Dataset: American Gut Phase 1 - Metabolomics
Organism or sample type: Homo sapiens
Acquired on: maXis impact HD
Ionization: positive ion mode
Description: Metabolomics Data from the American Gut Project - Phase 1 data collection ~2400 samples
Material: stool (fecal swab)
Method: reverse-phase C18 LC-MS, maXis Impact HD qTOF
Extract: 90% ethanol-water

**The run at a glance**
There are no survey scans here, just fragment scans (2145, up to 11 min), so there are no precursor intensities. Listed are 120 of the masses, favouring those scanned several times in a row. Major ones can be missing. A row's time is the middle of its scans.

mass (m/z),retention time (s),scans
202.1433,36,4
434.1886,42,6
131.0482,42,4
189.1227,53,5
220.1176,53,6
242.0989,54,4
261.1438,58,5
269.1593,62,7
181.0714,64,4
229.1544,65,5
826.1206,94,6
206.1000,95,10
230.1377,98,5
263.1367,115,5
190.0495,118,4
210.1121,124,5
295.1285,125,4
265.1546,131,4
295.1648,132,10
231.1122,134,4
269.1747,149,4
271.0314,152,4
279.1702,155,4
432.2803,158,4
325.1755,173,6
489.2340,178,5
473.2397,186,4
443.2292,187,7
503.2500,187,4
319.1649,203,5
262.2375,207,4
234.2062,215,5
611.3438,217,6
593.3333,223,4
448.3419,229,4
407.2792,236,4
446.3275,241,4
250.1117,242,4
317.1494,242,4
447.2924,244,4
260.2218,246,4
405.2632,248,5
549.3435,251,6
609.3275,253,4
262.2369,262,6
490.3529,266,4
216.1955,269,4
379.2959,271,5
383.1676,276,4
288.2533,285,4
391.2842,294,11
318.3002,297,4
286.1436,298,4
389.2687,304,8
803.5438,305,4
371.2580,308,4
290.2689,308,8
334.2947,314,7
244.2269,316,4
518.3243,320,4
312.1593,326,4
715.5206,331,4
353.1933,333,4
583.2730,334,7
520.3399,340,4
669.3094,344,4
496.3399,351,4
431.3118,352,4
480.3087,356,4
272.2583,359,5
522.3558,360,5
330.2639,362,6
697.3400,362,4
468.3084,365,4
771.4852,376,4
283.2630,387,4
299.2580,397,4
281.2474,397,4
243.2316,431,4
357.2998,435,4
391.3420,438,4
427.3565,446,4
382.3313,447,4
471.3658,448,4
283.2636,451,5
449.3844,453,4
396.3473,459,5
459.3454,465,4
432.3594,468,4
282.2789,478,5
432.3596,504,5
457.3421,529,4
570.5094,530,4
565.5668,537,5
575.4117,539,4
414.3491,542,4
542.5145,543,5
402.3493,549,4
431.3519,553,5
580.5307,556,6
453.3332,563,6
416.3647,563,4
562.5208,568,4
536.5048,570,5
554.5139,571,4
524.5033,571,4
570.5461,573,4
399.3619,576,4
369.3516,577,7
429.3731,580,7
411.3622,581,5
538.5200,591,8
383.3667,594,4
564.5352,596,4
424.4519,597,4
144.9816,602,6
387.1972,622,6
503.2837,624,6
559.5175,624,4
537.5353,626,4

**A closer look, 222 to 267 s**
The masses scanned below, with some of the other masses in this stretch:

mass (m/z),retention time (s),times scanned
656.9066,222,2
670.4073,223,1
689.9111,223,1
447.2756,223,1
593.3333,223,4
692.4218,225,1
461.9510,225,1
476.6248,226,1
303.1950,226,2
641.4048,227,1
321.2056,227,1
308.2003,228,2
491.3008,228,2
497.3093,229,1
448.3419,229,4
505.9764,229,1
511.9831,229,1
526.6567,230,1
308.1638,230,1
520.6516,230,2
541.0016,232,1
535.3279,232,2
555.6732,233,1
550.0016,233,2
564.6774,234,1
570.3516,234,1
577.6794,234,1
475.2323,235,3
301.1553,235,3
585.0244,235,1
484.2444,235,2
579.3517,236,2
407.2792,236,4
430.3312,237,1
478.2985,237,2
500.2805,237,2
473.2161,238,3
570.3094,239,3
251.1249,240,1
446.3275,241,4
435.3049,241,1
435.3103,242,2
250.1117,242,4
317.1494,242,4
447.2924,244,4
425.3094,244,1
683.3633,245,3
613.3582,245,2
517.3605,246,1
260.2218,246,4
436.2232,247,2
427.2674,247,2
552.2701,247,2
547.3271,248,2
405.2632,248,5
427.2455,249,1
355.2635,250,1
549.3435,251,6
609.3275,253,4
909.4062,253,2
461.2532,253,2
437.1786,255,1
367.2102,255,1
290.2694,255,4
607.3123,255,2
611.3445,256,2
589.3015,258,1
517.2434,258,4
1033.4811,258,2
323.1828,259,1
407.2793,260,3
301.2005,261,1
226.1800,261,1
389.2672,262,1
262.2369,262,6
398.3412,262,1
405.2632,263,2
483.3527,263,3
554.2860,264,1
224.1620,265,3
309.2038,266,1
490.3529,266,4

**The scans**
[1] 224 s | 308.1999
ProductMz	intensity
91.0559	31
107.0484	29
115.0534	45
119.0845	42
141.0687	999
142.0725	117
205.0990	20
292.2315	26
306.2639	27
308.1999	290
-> Candidate ion formulas, none certain: C21H26NO+, score 0.74. Top candidate: [M+H]+ of C21H25NO. If C21H26NO+: assigned product ions: 141.0687 C11H9+, 119.0845 C9H11+, 115.0534 C9H7+.

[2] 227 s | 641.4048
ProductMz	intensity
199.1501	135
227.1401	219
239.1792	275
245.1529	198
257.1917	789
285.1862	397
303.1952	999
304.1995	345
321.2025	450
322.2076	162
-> Unknown.

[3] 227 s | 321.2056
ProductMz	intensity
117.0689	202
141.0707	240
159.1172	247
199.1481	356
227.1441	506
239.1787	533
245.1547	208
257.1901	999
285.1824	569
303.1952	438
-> The ion is C19H29O4+. Another ion of the same compound would help confirm this.
Peak assignments: 117.0689 C9H9+ | 159.1172 C12H15+ | 199.1481 C15H19+ | 239.1787 C18H23+ | 257.1901 C18H25O+ | 303.1952 C19H27O3+

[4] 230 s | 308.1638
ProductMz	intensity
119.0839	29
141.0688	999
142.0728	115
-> Candidate ion formulas, none certain: C20H22NO2+, score 0.58. Top candidate: [M+H]+ of C20H21NO2. By mass alone: 141.0688 C11H9+.

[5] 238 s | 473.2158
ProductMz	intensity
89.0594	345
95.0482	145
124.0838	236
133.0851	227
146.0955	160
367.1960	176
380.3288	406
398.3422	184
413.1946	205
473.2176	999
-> Losses from the precursor: C2H4O2 to 413.1946. By mass alone: 146.0955 C10H12N+, 89.0594 C4H9O2+. Commonly read as 89.0594 (polyethylene glycol unit), though other structures fit.

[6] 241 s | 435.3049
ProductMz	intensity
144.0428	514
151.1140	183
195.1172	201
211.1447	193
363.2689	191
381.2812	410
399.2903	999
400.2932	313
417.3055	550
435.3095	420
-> No annotation.

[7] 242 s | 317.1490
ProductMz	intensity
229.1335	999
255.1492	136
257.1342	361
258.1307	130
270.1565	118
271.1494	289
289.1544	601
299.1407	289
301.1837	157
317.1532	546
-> Losses from the precursor: CO to 289.1544.

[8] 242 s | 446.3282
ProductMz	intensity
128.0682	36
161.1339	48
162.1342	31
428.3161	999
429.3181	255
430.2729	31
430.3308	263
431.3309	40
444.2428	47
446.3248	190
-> The ion is C27H44NO4+. A better scan would help confirm this.
Peak assignments: 428.3161 C27H42NO3+ | 446.3248 C27H44NO4+ precursor

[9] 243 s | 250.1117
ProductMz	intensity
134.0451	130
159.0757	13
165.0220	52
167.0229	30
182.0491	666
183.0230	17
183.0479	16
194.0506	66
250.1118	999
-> Losses from the precursor: C5H8 to 182.0491.

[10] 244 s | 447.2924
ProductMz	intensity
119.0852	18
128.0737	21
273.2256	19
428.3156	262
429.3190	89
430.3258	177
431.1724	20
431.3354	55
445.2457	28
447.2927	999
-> Tentative composition C21H44NaO8+. Another ion of the same compound would help confirm this.

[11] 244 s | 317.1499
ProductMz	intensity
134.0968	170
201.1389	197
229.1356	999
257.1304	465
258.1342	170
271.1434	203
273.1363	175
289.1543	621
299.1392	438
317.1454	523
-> Losses from the precursor: H2O to 299.1392, CO to 289.1543, CH2O2 to 271.1434.

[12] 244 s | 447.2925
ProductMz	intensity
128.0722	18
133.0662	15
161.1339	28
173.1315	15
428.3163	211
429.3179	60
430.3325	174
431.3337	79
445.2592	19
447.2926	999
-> Tentative composition C21H44NaO8+. Another ion of the same compound would help confirm this.

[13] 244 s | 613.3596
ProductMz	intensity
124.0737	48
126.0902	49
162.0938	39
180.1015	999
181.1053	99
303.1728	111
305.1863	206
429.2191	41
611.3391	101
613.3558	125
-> Tentative composition C33H49N4O7+.
Peak assignments: 126.0902 C7H12NO+ | 180.1015 C10H14NO2+ | 303.1728 C22H23O+ | 305.1863 C20H23N3+• | 613.3558 C33H49N4O7+ precursor

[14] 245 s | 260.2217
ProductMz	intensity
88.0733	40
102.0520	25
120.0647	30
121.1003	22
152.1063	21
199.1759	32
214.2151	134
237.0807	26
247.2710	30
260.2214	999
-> C14H30NO3+; most likely C14H29NO3 as [M+H]+. No structure assigned.

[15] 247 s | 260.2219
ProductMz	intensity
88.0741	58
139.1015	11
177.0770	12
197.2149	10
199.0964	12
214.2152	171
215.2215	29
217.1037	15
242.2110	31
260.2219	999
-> C14H30NO3+; most likely C14H29NO3 as [M+H]+. No structure assigned. Class: Carboxylic acids and derivatives.
Structure candidates for C14H29NO3 [M+H]+, most likely first: 12% 2-(decylamino)-4-hydroxybutanoic acid, CCCCCCCCCCNC(CCO)C(=O)O | 9% 2-(2-hydroxyethylamino)dodecanoic acid, CCCCCCCCCCC(NCCO)C(=O)O | 4% CCCCCCCCCCN(CCO)CC(=O)O (in silico) | 75% other
Peak assignments: 214.2152 C13H28NO+ | 242.2110 C14H28NO2+ | 260.2219 C14H30NO3+ precursor

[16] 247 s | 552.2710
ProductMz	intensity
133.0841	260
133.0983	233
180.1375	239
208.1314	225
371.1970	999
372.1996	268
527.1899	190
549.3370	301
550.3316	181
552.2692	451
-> Not annotated.

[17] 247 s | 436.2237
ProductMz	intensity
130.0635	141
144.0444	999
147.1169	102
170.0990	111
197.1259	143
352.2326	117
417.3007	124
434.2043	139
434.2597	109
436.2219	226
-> Tentative composition C25H30N3O4+.
Peak assignments: 144.0444 C9H6NO+ | 147.1169 C11H15+ | 436.2219 C25H30N3O4+ precursor

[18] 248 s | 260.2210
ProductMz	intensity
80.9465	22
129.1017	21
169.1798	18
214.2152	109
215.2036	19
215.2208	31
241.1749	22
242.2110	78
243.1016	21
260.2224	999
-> The ion is C14H30NO3+. A better scan would help confirm this.

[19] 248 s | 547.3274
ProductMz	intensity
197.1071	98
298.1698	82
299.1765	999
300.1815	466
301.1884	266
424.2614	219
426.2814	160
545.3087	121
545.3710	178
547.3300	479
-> Tentative composition C32H43N4O4+. A better scan would help confirm this.

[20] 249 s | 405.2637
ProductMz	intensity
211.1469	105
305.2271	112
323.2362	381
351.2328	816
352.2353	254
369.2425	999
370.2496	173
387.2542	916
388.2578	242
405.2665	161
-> The ion is C24H37O5+. A better scan would help confirm this.

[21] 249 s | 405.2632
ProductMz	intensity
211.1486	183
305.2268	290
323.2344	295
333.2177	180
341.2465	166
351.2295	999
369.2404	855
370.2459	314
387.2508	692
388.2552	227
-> C24H37O5+; most likely C24H36O5 as [M+H]+. No structure assigned. A better scan would help confirm this.
Structure candidates for C24H36O5 [M+H]+, most likely first: 13% 2beta,3beta-Dihydroxy-6-oxo-5alpha-chol-7-en-24-oic acid, CC(CCC(=O)O)C1CCC2C3=CC(=O)C4CC(O)C(O)CC4(C)C3CCC21C | 8% 3alpha,12alpha-Dihydroxy-6-oxo-5beta-chol-7-en-24-oic Acid, CC(CCC(=O)O)C1CCC2C3=CC(=O)C4CC(O)CCC4(C)C3CC(O)C21C | 5% 3alpha-Hydroxy-1,7-dioxo-5beta-cholan-24-oic Acid, CC(CCC(=O)O)C1CCC2C3C(=O)CC4CC(O)CC(=O)C4(C)C3CCC12C | 4% 7beta-hydroxy-3,12-dioxo-5beta-cholan-24-oate, CC(CCC(=O)O)C1CCC2C3C(O)CC4CC(=O)CCC4(C)C3CC(=O)C12C | 70% other
Peak assignments: 341.2465 C23H33O2+ | 351.2295 C24H31O2+ | 369.2404 C24H33O3+ | 387.2508 C24H35O4+

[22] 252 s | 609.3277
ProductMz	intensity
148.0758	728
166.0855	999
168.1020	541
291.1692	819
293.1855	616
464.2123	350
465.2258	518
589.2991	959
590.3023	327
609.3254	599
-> C33H45N4O7+; most likely C33H44N4O7 as [M+H]+. No structure assigned.
Peak assignments: 148.0758 C9H10NO+ | 166.0855 C9H12NO2+ | 168.1020 C9H14NO2+ | 291.1692 C16H23N2O3+ | 293.1855 C16H25N2O3+ | 465.2258 C28H33O6+ | 609.3254 C33H45N4O7+ precursor

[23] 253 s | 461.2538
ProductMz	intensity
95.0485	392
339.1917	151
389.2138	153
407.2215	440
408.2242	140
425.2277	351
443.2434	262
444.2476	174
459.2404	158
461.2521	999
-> Tentative composition C26H37O7+.

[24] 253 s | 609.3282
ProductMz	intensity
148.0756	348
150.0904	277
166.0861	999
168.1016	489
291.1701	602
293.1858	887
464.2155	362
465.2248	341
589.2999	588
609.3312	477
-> C33H45N4O7+; most likely C33H44N4O7 as [M+H]+. No structure assigned.
Peak assignments: 148.0756 C9H10NO+ | 150.0904 C9H12NO+ | 166.0861 C9H12NO2+ | 168.1016 C9H14NO2+ | 291.1701 C16H23N2O3+ | 293.1858 C16H25N2O3+ | 464.2155 C26H30N3O5+ | 465.2248 C28H33O6+ | 609.3312 C33H45N4O7+ precursor

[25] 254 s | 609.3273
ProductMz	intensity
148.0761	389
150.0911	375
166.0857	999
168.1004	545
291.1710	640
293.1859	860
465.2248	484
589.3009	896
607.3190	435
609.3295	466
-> C33H45N4O7+; most likely C33H44N4O7 as [M+H]+. No structure assigned.
Peak assignments: 148.0761 C9H10NO+ | 150.0911 C9H12NO+ | 166.0857 C9H12NO2+ | 291.1710 C19H21N3+• | 293.1859 C16H25N2O3+ | 465.2248 C28H33O6+ | 609.3295 C33H45N4O7+ precursor

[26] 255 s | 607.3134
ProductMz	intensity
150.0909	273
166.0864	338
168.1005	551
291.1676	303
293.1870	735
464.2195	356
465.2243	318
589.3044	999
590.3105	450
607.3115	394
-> Tentative composition C33H43N4O7+.
Peak assignments: 150.0909 C9H12NO+ | 166.0864 C9H12NO2+ | 168.1005 C9H14NO2+ | 293.1870 C19H23N3+• | 464.2195 C31H30NO3+ | 607.3115 C33H43N4O7+ precursor

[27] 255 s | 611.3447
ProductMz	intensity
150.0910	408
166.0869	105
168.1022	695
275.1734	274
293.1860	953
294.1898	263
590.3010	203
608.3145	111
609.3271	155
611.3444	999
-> C33H47N4O7+; most likely C33H46N4O7 as [M+H]+. No structure assigned.
Peak assignments: 150.0910 C9H12NO+ | 168.1022 C9H14NO2+ | 275.1734 C16H23N2O2+ | 293.1860 C16H25N2O3+ | 611.3444 C33H47N4O7+ precursor

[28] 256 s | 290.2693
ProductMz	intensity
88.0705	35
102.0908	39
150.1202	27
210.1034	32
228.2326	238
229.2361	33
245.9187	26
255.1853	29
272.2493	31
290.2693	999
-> Tentative composition C16H36NO3+.

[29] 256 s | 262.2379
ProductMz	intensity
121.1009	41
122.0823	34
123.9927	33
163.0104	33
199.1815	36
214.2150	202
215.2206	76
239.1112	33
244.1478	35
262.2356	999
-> Tentative composition C14H32NO3+.

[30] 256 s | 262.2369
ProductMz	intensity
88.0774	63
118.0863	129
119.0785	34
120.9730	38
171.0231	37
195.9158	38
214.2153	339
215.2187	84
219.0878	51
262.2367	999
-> Tentative composition C14H32NO3+.
Peak assignments: 118.0863 C5H12NO2+ | 214.2153 C13H28NO+ | 262.2367 C14H32NO3+ precursor

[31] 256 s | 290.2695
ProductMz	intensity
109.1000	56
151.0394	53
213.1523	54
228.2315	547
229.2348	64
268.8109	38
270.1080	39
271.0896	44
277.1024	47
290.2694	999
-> Tentative composition C16H36NO3+. A better scan would help confirm this.
Peak assignments: 109.1000 C8H13+ | 228.2315 C14H30NO+ | 290.2694 C16H36NO3+ precursor

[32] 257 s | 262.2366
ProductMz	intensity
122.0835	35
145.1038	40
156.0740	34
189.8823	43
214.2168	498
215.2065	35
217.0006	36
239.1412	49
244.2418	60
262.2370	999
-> Tentative composition C14H32NO3+. A better scan would help confirm this.
Peak assignments: 214.2168 C13H28NO+ | 262.2370 C14H32NO3+ precursor

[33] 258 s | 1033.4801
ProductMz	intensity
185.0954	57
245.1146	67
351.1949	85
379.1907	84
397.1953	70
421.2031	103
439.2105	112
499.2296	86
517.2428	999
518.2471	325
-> The ion is C56H73O18+.
Peak assignments: 185.0954 C13H13O+ | 351.1949 C23H27O3+ | 379.1907 C24H27O4+ | 397.1953 C31H25+ | 439.2105 C26H31O6+ | 499.2296 C28H35O8+ | 517.2428 C28H37O9+

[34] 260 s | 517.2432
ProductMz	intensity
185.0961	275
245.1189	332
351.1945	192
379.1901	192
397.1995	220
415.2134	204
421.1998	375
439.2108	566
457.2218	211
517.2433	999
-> C28H37O9+; most likely C28H36O9 as [M+H]+. No structure assigned.
Peak assignments: 185.0961 C13H13O+ | 351.1945 C23H27O3+ | 379.1901 C24H27O4+ | 397.1995 C24H29O5+ | 421.1998 C26H29O5+ | 439.2108 C26H31O6+ | 457.2218 C26H33O7+ | 517.2433 C28H37O9+ precursor

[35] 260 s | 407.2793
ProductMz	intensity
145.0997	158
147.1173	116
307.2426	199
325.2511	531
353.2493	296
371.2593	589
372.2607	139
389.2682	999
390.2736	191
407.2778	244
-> The ion is C24H39O5+. A better scan would help confirm this.
Peak assignments: 145.0997 C11H13+ | 147.1173 C11H15+ | 325.2511 C23H33O+ | 389.2682 C24H37O4+ | 407.2778 C24H39O5+ precursor

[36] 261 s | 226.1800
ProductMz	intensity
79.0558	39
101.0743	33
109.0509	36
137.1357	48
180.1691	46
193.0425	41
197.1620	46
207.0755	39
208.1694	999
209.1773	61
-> The ion is C13H24NO2+.
Peak assignments: 208.1694 C13H22NO+

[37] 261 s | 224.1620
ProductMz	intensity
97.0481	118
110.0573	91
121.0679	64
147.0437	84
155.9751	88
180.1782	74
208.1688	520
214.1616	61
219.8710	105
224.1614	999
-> The ion is C11H23NNaO2+. Another ion of the same compound would help confirm this.

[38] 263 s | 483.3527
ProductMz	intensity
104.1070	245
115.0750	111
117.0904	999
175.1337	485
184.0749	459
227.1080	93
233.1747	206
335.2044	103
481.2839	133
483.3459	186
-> By mass alone: 117.0904 C6H13O2+, 115.0750 C6H11O2+, 104.1070 C5H14NO+. Commonly read as 104.1070 (choline), though other structures fit.

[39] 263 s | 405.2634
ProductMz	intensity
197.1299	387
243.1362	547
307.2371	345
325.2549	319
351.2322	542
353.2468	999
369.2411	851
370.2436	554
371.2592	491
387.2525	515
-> The ion is C24H37O5+. A better scan would help confirm this.

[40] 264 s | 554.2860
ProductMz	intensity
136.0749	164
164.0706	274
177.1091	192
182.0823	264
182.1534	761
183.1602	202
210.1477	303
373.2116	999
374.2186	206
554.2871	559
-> Tentative composition C30H40N3O7+.
Peak assignments: 136.0749 C8H10NO+ | 164.0706 C9H10NO2+ | 182.0823 C12H10N2+• | 182.1534 C11H20NO+ | 210.1477 C12H20NO2+ | 373.2116 C21H29N2O4+ | 374.2186 C21H30N2O4+• | 554.2871 C30H40N3O7+ precursor

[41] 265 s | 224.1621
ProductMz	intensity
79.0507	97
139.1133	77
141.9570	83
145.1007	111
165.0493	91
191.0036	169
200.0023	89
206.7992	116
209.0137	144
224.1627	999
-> Tentative composition C11H23NNaO2+. Another ion of the same compound would help confirm this.

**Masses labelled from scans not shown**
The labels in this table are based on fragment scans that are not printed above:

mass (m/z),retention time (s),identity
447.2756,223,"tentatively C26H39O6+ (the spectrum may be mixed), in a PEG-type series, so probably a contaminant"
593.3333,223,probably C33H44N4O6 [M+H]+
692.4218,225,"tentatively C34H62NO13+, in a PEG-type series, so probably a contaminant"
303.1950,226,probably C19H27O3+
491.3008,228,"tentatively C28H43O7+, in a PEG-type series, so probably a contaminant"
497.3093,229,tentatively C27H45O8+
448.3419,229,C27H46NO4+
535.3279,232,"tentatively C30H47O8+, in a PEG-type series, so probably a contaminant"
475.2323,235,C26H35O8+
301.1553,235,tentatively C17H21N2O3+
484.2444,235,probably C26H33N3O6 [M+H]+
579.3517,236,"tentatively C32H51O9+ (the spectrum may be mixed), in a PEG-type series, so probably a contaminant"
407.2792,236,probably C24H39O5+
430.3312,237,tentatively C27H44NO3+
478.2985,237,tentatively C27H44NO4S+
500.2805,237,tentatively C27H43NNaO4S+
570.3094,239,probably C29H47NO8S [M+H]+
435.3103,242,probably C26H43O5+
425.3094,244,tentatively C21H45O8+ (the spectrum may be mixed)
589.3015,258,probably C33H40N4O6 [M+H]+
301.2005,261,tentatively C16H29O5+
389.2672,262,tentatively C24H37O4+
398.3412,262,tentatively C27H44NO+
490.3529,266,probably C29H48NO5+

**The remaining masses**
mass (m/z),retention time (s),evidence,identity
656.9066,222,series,"probably an ethoxylated polymer, in a series with steps of C2H4O"
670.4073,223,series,"probably an ethoxylated polymer, in a series with steps of C2H4O"
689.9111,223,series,"probably an ethoxylated polymer, in a series with steps of C2H4O"
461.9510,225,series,"probably an ethoxylated polymer, in a series with steps of C2H4O"
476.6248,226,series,"probably an ethoxylated polymer, in a series with steps of C2H4O"
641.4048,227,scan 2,unknown
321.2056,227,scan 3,probably C19H29O4+
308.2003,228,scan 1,unknown
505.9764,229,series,"probably an ethoxylated polymer, in a series with steps of C2H4O"
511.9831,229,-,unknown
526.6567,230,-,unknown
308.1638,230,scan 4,unknown
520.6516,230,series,"probably an ethoxylated polymer, in a series with steps of C2H4O"
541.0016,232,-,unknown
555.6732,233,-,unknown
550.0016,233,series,"probably an ethoxylated polymer, in a series with steps of C2H4O"
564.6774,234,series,"probably an ethoxylated polymer, in a series with steps of C2H4O"
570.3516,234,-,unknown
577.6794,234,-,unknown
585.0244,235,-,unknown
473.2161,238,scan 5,unknown
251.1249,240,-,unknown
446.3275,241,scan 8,probably C27H44NO4+
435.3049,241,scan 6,unknown
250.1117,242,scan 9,unknown
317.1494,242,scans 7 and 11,unknown
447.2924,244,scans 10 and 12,tentatively C21H44NaO8+
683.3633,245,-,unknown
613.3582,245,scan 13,tentatively C33H49N4O7+
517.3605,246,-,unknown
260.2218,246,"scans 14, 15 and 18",probably C14H29NO3 [M+H]+
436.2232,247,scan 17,tentatively C25H30N3O4+
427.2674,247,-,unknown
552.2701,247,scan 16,unknown
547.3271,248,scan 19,tentatively C32H43N4O4+
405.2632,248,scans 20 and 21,probably C24H36O5 [M+H]+
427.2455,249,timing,probably [M+Na]+ of the molecule that gives 405.2632 (C24H36O5)
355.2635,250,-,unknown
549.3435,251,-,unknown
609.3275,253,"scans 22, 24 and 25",probably C33H44N4O7 [M+H]+
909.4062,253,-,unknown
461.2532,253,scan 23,tentatively C26H37O7+
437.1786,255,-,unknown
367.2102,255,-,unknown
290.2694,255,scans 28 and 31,tentatively C16H36NO3+
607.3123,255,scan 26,tentatively C33H43N4O7+
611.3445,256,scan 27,probably C33H46N4O7 [M+H]+
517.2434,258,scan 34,probably C28H36O9 [M+H]+
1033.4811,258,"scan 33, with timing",probably [2M+H]+ of the molecule that gives 517.2434 (C28H36O9)
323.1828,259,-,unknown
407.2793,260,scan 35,probably C24H39O5+
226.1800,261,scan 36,C13H24NO2+
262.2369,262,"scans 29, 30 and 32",tentatively C14H32NO3+
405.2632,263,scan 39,probably C24H37O5+
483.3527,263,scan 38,unknown
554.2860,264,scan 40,tentatively C30H40N3O7+
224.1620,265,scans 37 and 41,probably C11H23NNaO2+
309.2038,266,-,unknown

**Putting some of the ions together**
- At 248 s, 2 masses probably come from one molecule, C24H36O5: 405.2632 [M+H]+ and 427.2455 [M+Na]+.
- At 258 s, 2 masses probably come from one molecule, C28H36O9: 517.2434 [M+H]+ and 1033.4811 [2M+H]+.